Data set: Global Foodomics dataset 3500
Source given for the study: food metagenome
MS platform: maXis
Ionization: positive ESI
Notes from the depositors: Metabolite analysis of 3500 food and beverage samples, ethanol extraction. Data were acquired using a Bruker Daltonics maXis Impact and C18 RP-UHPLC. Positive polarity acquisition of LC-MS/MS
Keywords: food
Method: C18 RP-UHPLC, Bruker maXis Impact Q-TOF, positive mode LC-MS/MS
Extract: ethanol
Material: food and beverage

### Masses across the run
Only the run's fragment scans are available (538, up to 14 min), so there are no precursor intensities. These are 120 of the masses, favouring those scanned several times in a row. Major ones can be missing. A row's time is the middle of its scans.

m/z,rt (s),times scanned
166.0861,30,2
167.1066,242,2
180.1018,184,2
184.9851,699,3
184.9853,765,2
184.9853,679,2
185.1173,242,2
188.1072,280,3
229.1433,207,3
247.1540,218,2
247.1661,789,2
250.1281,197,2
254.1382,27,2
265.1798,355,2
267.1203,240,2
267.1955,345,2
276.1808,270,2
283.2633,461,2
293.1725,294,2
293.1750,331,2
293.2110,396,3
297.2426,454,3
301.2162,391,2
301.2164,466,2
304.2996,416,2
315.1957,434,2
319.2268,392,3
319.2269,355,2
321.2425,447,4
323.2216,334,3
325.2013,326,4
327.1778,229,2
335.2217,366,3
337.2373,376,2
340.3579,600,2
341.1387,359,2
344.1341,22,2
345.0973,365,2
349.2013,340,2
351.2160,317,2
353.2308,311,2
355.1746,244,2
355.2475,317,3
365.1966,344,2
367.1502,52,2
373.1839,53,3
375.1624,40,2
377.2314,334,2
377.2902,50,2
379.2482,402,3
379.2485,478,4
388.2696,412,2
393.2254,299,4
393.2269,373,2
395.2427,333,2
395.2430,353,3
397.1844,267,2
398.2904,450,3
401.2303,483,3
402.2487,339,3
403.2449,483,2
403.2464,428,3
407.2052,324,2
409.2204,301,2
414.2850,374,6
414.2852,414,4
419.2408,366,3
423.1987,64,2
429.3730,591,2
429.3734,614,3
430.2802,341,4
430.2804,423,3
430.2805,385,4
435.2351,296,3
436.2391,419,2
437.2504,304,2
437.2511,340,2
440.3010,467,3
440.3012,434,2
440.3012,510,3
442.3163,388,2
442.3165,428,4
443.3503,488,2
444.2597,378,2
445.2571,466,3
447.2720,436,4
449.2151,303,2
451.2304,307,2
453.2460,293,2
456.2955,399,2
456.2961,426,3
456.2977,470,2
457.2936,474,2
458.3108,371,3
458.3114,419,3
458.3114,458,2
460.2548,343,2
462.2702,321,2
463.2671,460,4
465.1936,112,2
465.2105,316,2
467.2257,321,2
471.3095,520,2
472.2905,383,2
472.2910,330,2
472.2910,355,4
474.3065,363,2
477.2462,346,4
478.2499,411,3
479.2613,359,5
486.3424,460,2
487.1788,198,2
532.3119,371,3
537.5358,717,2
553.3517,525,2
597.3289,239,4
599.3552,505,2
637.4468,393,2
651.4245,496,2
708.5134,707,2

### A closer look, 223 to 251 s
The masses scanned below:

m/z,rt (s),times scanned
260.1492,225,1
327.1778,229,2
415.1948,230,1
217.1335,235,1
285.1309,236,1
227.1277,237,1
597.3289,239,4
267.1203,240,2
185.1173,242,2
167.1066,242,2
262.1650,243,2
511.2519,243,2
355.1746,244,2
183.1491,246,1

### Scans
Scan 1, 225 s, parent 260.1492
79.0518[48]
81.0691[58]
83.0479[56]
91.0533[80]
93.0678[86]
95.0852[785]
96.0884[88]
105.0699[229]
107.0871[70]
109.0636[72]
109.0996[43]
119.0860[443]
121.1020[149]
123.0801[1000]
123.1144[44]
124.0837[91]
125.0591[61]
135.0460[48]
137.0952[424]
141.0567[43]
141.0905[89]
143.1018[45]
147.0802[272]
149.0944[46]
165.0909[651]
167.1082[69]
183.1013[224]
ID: Ion C12H22NO5+, likely [M+NH4]+ of C12H18O5; structure open. Estimated probability 0.92.
Peak assignments: 183.1013 C10H15O3+; 165.0909 C10H13O2+; 147.0802 C10H11O+; 141.0905 C8H13O2+; 137.0952 C9H13O+; 125.0591 C7H9O2+; 119.0860 C9H11+; 105.0699 C8H9+; 95.0852 C7H11+; 91.0533 C7H7+; 81.0691 C6H9+

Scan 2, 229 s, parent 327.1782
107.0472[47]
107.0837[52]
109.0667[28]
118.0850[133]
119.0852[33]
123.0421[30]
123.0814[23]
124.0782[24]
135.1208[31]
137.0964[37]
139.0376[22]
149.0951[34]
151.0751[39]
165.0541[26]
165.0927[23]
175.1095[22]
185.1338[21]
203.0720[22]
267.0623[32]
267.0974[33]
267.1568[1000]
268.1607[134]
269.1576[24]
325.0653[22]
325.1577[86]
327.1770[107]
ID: Tentative composition C15H28NaO6+. Estimated probability 0.58.
Peak assignments: 327.1770 precursor; 267.1568 C13H24NaO4+; 107.0472 C5H8NaO+

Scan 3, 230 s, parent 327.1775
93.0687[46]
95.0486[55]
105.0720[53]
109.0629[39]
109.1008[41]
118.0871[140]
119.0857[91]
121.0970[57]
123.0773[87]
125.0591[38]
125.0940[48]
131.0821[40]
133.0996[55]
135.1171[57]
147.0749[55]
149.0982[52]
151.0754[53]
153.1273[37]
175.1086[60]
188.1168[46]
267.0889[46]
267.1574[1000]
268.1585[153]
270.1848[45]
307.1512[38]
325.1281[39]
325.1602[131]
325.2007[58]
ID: Low-mass fragments fit 119.0857 C9H11+.

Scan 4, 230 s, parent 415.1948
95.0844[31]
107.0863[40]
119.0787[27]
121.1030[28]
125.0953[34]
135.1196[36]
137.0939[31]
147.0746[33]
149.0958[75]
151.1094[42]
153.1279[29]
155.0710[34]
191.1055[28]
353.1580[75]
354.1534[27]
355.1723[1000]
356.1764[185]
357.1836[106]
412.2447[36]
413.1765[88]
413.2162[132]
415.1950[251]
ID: Ion C19H28N4NaO5+, likely [M+Na]+ of C19H28N4O5; structure open. This ion alone may not settle the call. Estimated probability 0.74.
Peak assignments: 415.1950 precursor; 355.1723 C17H24N4NaO3+; 353.1580 C17H22N4NaO3+; 107.0863 C8H11+

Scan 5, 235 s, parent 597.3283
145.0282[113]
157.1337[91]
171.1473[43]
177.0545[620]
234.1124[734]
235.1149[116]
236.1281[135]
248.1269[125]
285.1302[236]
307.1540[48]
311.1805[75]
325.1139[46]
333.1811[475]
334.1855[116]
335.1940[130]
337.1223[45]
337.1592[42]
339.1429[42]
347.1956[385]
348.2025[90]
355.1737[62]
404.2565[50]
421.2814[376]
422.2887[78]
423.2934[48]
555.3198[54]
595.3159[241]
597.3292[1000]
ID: Ion C32H45N4O7+, likely [M+H]+ of C32H44N4O7; structure open. Estimated probability 0.95.
Structure candidates for C32H44N4O7 [M+H]+, most likely first: COc1cc(C=CC(=O)NCCCNCCCCN(CCCNC(C)=O)C(=O)C=Cc2ccc(O)c(OC)c2)ccc1O (in silico) 0.07; COc1cc(C=CC(=O)NCCCNCCCCN(CCCNC(=O)C=Cc2ccc(O)c(OC)c2)C(C)=O)ccc1O (in silico) 0.05; not listed 0.88
Peak assignments: 597.3292 precursor; 555.3198 C30H43N4O6+; 422.2887 C24H40NO5+; 421.2814 C22H37N4O4+; 355.1737 C18H27O7+; 348.2025 C16H30NO7+; 347.1956 C19H27N2O4+; 333.1811 C18H25N2O4+; 325.1139 C13H17N4O6+; 285.1302 C12H19N3O5+•; 248.1269 C14H18NO3+; 236.1281 C13H18NO3+; 234.1124 C13H16NO3+; 177.0545 C10H9O3+; 157.1337 C8H17N2O+; 145.0282 C9H5O2+

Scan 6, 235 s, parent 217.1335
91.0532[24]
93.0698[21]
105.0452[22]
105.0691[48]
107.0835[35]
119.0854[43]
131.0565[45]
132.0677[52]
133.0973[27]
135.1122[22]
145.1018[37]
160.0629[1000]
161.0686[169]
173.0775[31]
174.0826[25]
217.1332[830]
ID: Ion C13H17N2O+, likely [M+H]+ of C13H16N2O; structure open. Estimated probability 0.98.
Peak assignments: 217.1332 precursor; 160.0629 C9H8N2O+•; 119.0854 C9H11+; 105.0691 C8H9+

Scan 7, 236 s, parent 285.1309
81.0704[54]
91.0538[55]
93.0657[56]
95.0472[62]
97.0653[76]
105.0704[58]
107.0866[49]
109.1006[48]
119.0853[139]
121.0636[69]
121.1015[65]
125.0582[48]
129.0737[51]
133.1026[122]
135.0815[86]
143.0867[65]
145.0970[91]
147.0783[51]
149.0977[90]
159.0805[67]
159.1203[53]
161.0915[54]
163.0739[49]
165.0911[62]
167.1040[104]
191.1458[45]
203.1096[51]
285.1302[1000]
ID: Ion formula C12H22NaO6+; adduct and structure open. This ion alone may not settle the call.

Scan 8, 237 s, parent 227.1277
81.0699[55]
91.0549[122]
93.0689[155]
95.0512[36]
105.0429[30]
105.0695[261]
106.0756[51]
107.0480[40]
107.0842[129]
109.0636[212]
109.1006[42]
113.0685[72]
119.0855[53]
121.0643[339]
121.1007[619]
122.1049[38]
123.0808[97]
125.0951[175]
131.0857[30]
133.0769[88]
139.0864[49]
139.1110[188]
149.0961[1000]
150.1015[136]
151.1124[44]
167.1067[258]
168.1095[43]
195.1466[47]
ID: Ion C12H19O4+, likely [M+H]+ of C12H18O4; structure open. Estimated probability 0.98.
Peak assignments: 167.1067 C10H15O2+; 139.1110 C9H15O+; 125.0951 C8H13O+; 121.0643 C8H9O+; 119.0855 C9H11+; 109.1006 C8H13+; 107.0480 C7H7O+; 105.0695 C8H9+; 93.0689 C7H9+; 91.0549 C7H7+; 81.0699 C6H9+

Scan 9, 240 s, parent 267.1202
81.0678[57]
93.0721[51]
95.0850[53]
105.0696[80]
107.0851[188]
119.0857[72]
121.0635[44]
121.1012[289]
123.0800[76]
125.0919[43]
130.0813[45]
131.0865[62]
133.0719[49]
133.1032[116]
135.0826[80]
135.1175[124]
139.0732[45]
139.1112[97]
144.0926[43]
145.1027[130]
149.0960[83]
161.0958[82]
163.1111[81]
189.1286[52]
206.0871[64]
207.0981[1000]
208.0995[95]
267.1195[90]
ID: Ion C12H20NaO5+, likely [M+Na]+ of C12H20O5; structure open. Estimated probability 0.90.
Peak assignments: 267.1195 precursor; 207.0981 C10H16NaO3+; 163.1111 C11H15O+; 161.0958 C11H13O+; 139.1112 C9H15O+; 139.0732 C6H12NaO2+; 119.0857 C9H11+; 107.0851 C8H11+; 105.0696 C8H9+; 95.0850 C7H11+

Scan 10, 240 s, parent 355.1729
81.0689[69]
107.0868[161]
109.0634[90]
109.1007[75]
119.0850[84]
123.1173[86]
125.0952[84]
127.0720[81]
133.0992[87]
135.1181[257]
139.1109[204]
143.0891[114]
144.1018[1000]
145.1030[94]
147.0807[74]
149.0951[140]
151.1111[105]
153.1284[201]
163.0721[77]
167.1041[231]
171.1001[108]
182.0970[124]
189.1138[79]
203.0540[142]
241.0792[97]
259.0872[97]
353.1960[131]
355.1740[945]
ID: Ion formula C16H28NaO7+; adduct and structure open. This ion alone may not settle the call.

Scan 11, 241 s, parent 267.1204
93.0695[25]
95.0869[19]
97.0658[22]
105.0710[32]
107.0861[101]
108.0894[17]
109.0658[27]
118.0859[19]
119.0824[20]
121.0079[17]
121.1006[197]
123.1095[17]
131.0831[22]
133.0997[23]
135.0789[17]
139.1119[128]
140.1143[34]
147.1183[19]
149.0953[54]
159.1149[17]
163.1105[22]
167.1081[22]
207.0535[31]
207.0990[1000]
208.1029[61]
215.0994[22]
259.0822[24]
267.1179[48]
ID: Ion C12H20NaO5+, likely [M+Na]+ of C12H20O5; structure open. Estimated probability 0.93.
Peak assignments: 267.1179 precursor; 207.0990 C10H16NaO3+; 139.1119 C9H15O+; 107.0861 C8H11+

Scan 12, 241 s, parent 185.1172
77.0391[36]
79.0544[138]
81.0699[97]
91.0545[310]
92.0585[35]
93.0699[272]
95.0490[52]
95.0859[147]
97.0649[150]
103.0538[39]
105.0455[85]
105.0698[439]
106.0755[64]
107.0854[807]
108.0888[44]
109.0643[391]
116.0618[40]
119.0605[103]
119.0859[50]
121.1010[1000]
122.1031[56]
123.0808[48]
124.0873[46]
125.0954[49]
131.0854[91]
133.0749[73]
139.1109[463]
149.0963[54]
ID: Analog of Loliolide (CC1(C)CC(O)CC2(C)OC(=O)C=C12); mass difference -12.0000, -C. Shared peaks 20, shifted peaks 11. Formula C10H16O3, [M+H]+. The scaffold is a hypothesis.
Peak assignments: 139.1109 C9H15O+; 131.0854 C10H11+; 125.0954 C8H13O+; 119.0859 C9H11+; 109.0643 C7H9O+; 107.0854 C8H11+; 105.0698 C8H9+; 103.0538 C8H7+; 97.0649 C6H9O+; 95.0859 C7H11+; 95.0490 C6H7O+; 93.0699 C7H9+; 91.0545 C7H7+; 81.0699 C6H9+; 79.0544 C6H7+; 77.0391 C6H5+

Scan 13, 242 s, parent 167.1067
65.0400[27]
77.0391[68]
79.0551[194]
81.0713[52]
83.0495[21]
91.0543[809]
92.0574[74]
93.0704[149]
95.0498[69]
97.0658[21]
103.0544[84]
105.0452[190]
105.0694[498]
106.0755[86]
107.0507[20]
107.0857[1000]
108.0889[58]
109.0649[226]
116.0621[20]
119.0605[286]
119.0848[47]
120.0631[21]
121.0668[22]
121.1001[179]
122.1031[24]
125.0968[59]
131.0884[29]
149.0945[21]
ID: Elutes with scan 12, and together they fit one molecule, C10H16O3, as [M+H]+ there and [M+H-H2O]+ here. So this ion is probably C10H15O2+.
Peak assignments: 125.0968 C8H13O+; 119.0848 C9H11+; 109.0649 C7H9O+; 107.0857 C8H11+; 105.0694 C8H9+; 103.0544 C8H7+; 95.0498 C6H7O+; 93.0704 C7H9+; 91.0543 C7H7+; 79.0551 C6H7+; 77.0391 C6H5+

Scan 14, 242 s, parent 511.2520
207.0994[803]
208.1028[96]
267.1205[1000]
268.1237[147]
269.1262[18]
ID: Appears at about the same time as scan 9, and together they fit one molecule, C12H20O5, as [M+Na]+ there and [2M+Na]+ here. The ion is then C24H40NaO10+.
Peak assignments: 267.1205 C12H20NaO5+; 207.0994 C10H16NaO3+

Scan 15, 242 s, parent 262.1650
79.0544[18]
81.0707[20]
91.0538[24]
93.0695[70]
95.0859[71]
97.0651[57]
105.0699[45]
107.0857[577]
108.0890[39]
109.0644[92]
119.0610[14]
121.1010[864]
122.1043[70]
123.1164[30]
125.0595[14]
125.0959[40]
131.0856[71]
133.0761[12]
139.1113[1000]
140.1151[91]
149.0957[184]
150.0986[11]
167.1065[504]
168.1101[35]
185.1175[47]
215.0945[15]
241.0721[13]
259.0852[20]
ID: Comes out with scan 9, and the two masses fit one molecule, C12H20O5, as [M+Na]+ there and [M+NH4]+ here. That would make the ion C12H24NO5+.
Peak assignments: 185.1175 C10H17O3+; 167.1065 C10H15O2+; 139.1113 C9H15O+; 131.0856 C10H11+; 125.0959 C8H13O+; 109.0644 C7H9O+; 107.0857 C8H11+; 105.0699 C8H9+; 97.0651 C6H9O+; 95.0859 C7H11+; 93.0695 C7H9+

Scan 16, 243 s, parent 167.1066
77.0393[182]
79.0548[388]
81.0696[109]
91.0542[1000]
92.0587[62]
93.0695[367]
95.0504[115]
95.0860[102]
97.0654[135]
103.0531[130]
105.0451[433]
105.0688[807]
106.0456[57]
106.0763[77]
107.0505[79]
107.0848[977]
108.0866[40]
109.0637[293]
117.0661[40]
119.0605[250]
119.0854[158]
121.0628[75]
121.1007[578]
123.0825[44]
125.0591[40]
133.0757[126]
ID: Appears at about the same time as scan 12, and together they fit one molecule, C10H16O3, as [M+H]+ there and [M+H-H2O]+ here. So this ion is probably C10H15O2+.
Structure candidates for C10H14O2 [M+H]+, most likely first: Mintlactone, CC1=C2CCC(C)CC2OC1=O 0.09; Rotundifolone, CC(C)=C1CCC2(C)OC2C1=O 0.05; not listed 0.86
Peak assignments: 125.0591 C7H9O2+; 119.0854 C9H11+; 109.0637 C7H9O+; 107.0848 C8H11+; 105.0688 C8H9+; 103.0531 C8H7+; 97.0654 C6H9O+; 95.0860 C7H11+; 93.0695 C7H9+; 91.0542 C7H7+; 81.0696 C6H9+; 79.0548 C6H7+; 77.0393 C6H5+

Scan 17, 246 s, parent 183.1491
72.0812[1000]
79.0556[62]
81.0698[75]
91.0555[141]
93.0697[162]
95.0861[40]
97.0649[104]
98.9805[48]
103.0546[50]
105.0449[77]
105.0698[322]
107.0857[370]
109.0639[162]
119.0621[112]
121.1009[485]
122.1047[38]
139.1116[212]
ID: Tentative composition C10H19N2O+. Estimated probability 0.67.
Peak assignments: 139.1116 C9H15O+; 109.0639 C7H9O+; 107.0857 C8H11+; 105.0698 C8H9+; 97.0649 C6H9O+; 95.0861 C7H11+; 93.0697 C7H9+; 81.0698 C6H9+; 72.0812 C4H10N+

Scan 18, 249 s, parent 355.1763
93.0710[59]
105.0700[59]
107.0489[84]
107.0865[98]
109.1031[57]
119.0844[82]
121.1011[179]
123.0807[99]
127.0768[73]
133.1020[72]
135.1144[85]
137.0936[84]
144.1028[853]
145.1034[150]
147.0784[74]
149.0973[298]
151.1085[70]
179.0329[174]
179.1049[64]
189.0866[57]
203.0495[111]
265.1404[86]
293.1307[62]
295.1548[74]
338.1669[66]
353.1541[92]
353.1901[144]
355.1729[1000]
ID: Low-mass fragments fit 105.0700 C8H9+.

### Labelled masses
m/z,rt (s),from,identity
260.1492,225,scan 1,probably C12H18O5 [M+NH4]+
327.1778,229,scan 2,tentatively C15H28NaO6+
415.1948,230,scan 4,probably C19H28N4O5 [M+Na]+
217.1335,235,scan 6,probably C13H16N2O [M+H]+
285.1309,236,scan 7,probably C12H22NaO6+
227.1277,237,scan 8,probably C12H18O4 [M+H]+
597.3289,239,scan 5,probably C32H44N4O7 [M+H]+
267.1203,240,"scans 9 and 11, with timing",probably [M+Na]+ of the molecule that gives 262.1650 (C12H20O5)
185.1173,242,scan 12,probably C10H16O3 [M+H]+
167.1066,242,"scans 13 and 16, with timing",probably [M+H-H2O]+ of the molecule that gives 185.1173 (C10H16O3)
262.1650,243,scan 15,probably C12H20O5 [M+NH4]+
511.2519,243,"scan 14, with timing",probably [2M+Na]+ of the molecule that gives 262.1650 (C12H20O5)
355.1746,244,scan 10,probably C16H28NaO7+
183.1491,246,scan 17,tentatively C10H19N2O+

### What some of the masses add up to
- At 242 s, 2 masses probably come from one molecule, C10H16O3: 185.1173 [M+H]+ and 167.1066 [M+H-H2O]+.
- At 243 s, 3 masses probably come from one molecule, C12H20O5: 262.1650 [M+NH4]+, 267.1203 [M+Na]+ and 511.2519 [2M+Na]+.